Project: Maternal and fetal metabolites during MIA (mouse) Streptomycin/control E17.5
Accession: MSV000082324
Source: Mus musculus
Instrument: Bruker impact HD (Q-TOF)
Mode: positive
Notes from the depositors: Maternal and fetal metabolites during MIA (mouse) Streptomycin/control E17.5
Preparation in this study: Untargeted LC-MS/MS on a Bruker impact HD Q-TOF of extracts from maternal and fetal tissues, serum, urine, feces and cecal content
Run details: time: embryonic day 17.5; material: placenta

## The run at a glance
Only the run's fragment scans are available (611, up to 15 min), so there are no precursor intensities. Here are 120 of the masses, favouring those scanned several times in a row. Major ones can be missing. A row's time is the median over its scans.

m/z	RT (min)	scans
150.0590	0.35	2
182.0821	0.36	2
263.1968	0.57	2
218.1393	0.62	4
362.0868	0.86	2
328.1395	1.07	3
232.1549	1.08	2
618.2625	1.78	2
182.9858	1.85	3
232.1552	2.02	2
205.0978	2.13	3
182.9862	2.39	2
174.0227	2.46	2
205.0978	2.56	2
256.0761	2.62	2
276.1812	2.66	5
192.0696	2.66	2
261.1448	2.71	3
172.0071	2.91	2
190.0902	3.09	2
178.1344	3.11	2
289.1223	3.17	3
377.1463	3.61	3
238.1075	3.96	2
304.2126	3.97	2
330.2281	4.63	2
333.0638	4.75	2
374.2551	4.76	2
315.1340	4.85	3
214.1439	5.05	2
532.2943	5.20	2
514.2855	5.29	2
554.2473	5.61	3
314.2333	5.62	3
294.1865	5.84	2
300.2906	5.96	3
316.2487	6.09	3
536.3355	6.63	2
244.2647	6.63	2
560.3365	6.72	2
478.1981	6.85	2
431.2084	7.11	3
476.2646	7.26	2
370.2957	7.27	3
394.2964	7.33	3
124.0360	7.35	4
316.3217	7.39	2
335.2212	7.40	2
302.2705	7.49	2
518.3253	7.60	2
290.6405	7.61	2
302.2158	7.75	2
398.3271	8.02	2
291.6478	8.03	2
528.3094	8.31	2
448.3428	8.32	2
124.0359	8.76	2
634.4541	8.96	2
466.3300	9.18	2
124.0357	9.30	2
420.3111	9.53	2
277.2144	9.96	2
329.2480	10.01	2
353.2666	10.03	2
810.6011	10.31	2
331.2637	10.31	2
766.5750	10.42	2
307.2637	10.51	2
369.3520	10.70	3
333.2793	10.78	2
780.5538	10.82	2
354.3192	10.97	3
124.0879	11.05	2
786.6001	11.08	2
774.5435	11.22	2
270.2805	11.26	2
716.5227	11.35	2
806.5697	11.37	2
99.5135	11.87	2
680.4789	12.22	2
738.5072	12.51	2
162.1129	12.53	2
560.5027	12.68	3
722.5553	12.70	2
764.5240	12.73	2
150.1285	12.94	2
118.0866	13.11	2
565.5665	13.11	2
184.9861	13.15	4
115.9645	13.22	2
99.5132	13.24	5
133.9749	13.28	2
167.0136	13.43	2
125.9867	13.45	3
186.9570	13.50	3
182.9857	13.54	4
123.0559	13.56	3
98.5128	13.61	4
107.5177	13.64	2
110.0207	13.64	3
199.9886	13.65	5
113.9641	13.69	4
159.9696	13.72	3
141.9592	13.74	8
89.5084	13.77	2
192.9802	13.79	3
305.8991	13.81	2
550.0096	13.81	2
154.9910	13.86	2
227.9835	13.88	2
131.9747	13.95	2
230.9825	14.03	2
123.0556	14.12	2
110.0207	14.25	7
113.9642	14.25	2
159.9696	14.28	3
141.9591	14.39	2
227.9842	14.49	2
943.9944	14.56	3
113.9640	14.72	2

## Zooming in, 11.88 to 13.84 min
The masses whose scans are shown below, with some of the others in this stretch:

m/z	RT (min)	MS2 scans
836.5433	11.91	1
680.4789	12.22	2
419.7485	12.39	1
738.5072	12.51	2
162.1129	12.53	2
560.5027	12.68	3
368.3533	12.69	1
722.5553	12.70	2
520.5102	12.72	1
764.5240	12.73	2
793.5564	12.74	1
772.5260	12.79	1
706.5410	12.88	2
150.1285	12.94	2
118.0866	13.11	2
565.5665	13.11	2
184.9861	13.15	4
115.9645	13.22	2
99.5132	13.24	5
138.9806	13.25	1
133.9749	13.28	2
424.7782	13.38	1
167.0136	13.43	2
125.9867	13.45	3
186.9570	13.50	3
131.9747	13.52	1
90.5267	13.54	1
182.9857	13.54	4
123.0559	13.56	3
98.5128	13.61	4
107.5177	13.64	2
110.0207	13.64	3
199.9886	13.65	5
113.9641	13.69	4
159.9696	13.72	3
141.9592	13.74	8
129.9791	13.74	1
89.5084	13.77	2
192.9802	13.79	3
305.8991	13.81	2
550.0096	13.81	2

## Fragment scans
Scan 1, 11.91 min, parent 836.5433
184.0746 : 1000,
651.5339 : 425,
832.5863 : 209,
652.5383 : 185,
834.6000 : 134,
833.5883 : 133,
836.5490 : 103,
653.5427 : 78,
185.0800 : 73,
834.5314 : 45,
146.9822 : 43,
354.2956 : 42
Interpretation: C46H79NO10P+; most likely C46H78NO10P as [M+H]+. No structure assigned.

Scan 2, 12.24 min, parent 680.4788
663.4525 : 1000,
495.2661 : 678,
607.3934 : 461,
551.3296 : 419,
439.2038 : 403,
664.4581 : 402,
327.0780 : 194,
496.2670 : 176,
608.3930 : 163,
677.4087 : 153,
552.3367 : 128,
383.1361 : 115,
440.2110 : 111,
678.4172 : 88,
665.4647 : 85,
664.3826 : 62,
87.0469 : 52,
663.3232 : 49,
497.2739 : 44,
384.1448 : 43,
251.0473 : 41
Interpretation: Ion formula probably C42H67NO4P+. Confidence 0.83. Class: Organic phosphoric acids and derivatives. A better scan would help confirm this.
Peak formulas, by exact mass: m/z 251.0473 C12H12O4P+; m/z 327.0780 C18H16O4P+; m/z 439.2038 C26H32O4P+; m/z 440.2110 C26H33O4P+•; m/z 495.2661 C30H40O4P+; m/z 551.3296 C34H48O4P+; m/z 552.3367 C34H49O4P+•; m/z 607.3934 C38H56O4P+

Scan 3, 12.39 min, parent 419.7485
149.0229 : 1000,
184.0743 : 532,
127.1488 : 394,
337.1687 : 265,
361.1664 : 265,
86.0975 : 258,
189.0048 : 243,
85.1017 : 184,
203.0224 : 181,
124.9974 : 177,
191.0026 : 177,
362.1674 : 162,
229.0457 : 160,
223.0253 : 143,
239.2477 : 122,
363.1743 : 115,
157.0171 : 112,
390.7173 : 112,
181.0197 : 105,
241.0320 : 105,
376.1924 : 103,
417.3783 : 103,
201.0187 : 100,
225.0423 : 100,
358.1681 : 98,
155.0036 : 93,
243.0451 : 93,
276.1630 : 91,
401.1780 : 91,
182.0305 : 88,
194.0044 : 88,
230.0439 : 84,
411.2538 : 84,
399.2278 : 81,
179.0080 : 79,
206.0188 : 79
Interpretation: Low-mass fragments fit 127.1488 C9H19+, 86.0975 C5H12N+, 85.1017 C6H13+.

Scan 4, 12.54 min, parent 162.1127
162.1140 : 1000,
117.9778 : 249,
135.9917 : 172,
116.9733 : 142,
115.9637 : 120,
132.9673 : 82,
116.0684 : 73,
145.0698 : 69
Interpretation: Ion formula probably C7H16NO3+. A better scan would help confirm this.

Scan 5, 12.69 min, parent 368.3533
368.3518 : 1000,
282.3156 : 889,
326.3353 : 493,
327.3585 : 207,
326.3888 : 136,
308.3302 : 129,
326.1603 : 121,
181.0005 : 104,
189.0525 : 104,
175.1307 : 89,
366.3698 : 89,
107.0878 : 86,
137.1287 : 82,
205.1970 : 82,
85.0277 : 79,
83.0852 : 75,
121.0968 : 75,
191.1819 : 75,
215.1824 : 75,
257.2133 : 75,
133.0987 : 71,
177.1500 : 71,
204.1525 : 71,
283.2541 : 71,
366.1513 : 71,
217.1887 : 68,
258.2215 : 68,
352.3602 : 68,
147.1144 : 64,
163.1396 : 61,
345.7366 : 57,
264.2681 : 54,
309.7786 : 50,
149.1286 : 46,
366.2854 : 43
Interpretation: Ion formula probably C23H46NO2+.

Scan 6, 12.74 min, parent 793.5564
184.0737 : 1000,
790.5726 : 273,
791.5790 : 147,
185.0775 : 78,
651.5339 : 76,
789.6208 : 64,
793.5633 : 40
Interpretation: Ion formula probably C45H79NO8P+. What was isolated is the M+1 isotope of that ion. Confidence 0.84.

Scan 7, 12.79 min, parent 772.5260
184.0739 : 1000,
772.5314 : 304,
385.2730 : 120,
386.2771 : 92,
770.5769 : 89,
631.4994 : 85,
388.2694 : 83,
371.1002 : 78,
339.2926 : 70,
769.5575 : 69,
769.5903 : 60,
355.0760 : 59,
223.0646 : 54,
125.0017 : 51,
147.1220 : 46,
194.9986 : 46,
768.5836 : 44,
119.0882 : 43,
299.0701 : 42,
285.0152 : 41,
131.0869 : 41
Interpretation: Ion formula probably C45H75NO7P+. Confidence 0.84. Class: Glycerophospholipids. A better scan would help confirm this.
Peak formulas, by exact mass: m/z 131.0869 C10H11+; m/z 184.0739 C5H15NO4P+; m/z 339.2926 C21H39O3+; m/z 385.2730 C18H42O6P+; m/z 772.5314 C45H75NO7P+ (precursor)

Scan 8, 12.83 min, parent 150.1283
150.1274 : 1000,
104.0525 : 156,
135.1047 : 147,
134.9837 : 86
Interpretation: The ion is C10H16N+.

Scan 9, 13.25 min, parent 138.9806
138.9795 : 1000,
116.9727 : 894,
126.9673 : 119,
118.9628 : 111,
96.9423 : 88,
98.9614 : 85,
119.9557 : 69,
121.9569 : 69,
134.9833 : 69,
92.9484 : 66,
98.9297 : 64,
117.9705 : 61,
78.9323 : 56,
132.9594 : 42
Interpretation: Reads as inorganic or metal-containing ion. Confidence 0.80.

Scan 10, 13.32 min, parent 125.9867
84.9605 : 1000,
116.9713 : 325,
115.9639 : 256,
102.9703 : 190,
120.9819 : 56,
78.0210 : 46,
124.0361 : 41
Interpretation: Reads as inorganic or metal-containing ion. Confidence 0.80.

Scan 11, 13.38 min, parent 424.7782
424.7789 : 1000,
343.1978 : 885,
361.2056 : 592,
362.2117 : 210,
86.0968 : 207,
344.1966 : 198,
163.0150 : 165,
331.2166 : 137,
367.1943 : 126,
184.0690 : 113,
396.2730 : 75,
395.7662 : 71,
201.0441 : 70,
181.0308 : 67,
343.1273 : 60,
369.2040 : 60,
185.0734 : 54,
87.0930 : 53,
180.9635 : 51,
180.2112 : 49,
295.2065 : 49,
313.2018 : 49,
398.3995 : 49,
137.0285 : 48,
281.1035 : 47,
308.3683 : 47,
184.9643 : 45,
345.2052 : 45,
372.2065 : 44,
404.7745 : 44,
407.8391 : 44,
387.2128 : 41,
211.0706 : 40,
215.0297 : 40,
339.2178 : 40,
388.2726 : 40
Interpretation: Low-mass fragments fit 87.0930 C4H11N2+, 86.0968 C5H12N+.

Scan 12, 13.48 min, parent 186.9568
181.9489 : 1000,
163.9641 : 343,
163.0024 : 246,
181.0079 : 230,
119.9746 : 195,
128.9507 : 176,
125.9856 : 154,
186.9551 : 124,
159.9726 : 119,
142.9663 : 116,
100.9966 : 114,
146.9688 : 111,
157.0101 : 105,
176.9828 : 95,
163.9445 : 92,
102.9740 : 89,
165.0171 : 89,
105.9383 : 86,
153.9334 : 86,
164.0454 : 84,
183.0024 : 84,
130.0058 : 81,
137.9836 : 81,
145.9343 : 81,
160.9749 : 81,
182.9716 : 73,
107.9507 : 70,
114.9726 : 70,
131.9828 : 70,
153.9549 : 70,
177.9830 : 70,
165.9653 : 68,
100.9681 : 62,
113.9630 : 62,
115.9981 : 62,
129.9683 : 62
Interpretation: Reads as inorganic or metal-containing ion. Confidence 0.65.

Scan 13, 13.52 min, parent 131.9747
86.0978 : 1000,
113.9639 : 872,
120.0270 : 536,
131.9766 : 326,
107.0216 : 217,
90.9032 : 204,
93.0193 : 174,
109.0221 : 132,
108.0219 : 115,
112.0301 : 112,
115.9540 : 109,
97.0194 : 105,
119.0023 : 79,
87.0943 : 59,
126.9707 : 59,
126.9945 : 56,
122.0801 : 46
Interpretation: Reads as iron adduct ion (FeC2H6NO2+). A better scan would help confirm this. Confidence 0.94.

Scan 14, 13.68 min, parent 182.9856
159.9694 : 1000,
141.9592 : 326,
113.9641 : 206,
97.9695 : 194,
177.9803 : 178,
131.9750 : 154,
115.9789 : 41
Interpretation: Reads as inorganic or metal-containing ion. Confidence 0.80.

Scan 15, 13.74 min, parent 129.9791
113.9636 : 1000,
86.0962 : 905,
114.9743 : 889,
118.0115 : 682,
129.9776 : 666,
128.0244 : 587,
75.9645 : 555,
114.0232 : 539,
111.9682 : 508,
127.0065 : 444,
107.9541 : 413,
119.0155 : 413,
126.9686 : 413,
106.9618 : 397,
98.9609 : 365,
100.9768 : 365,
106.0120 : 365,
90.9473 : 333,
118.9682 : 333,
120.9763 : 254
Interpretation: Reads as inorganic or metal-containing ion. Confidence 0.65.

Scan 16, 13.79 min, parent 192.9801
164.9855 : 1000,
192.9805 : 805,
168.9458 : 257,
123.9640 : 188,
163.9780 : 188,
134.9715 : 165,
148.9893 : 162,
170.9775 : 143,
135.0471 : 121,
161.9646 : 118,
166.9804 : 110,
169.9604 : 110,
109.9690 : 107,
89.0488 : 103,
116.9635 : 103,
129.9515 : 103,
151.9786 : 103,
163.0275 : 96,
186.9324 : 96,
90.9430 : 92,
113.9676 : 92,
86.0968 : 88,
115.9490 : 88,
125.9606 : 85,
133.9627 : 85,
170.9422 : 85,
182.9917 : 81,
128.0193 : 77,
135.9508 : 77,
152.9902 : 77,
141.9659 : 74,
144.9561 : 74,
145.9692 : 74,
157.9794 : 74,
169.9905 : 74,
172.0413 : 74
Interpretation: Reads as inorganic or metal-containing ion. Confidence 0.65.

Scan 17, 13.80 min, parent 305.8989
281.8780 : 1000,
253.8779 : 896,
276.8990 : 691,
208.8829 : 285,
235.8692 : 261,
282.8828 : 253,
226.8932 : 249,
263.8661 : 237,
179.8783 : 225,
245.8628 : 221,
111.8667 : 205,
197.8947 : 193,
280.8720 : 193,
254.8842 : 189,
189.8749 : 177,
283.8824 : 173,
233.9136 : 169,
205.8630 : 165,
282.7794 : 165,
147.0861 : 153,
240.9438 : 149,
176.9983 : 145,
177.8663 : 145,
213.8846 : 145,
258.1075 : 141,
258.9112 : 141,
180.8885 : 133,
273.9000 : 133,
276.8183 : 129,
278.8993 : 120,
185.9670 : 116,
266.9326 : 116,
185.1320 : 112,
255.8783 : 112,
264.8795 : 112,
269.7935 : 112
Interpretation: Reads as inorganic or metal-containing ion. Confidence 0.65.

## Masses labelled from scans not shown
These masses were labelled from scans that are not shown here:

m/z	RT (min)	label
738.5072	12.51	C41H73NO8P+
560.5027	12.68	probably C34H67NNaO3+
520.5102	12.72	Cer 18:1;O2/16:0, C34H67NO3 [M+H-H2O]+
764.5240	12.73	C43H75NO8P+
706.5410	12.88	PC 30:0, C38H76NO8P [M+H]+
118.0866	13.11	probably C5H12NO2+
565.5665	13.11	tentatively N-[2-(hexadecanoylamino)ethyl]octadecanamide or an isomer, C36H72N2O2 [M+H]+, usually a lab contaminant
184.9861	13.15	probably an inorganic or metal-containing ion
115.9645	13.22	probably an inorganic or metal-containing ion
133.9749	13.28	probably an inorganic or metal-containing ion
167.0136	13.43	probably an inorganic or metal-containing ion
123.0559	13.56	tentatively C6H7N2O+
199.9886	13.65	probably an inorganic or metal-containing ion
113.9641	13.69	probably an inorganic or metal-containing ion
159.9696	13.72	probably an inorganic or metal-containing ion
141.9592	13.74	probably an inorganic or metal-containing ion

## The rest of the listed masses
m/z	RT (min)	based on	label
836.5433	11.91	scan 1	probably C46H78NO10P [M+H]+
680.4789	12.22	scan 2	tentatively C42H67NO4P+
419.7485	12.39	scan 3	not assigned
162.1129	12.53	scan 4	tentatively C7H16NO3+
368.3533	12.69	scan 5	tentatively C23H46NO2+
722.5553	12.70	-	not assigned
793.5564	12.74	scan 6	perhaps an isotope peak of C45H79NO8P+
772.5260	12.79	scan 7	tentatively C45H75NO7P+
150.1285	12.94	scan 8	probably C10H16N+
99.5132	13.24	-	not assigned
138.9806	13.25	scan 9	probably an inorganic or metal-containing ion
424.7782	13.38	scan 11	not assigned
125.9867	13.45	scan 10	probably an inorganic or metal-containing ion
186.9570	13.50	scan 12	probably an inorganic or metal-containing ion
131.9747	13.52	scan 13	probably an iron adduct ion
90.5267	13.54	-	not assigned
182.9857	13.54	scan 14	probably an inorganic or metal-containing ion
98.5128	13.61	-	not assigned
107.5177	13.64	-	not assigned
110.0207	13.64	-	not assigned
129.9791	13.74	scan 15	probably an inorganic or metal-containing ion
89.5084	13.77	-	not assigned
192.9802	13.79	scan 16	probably an inorganic or metal-containing ion
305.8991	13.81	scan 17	probably an inorganic or metal-containing ion
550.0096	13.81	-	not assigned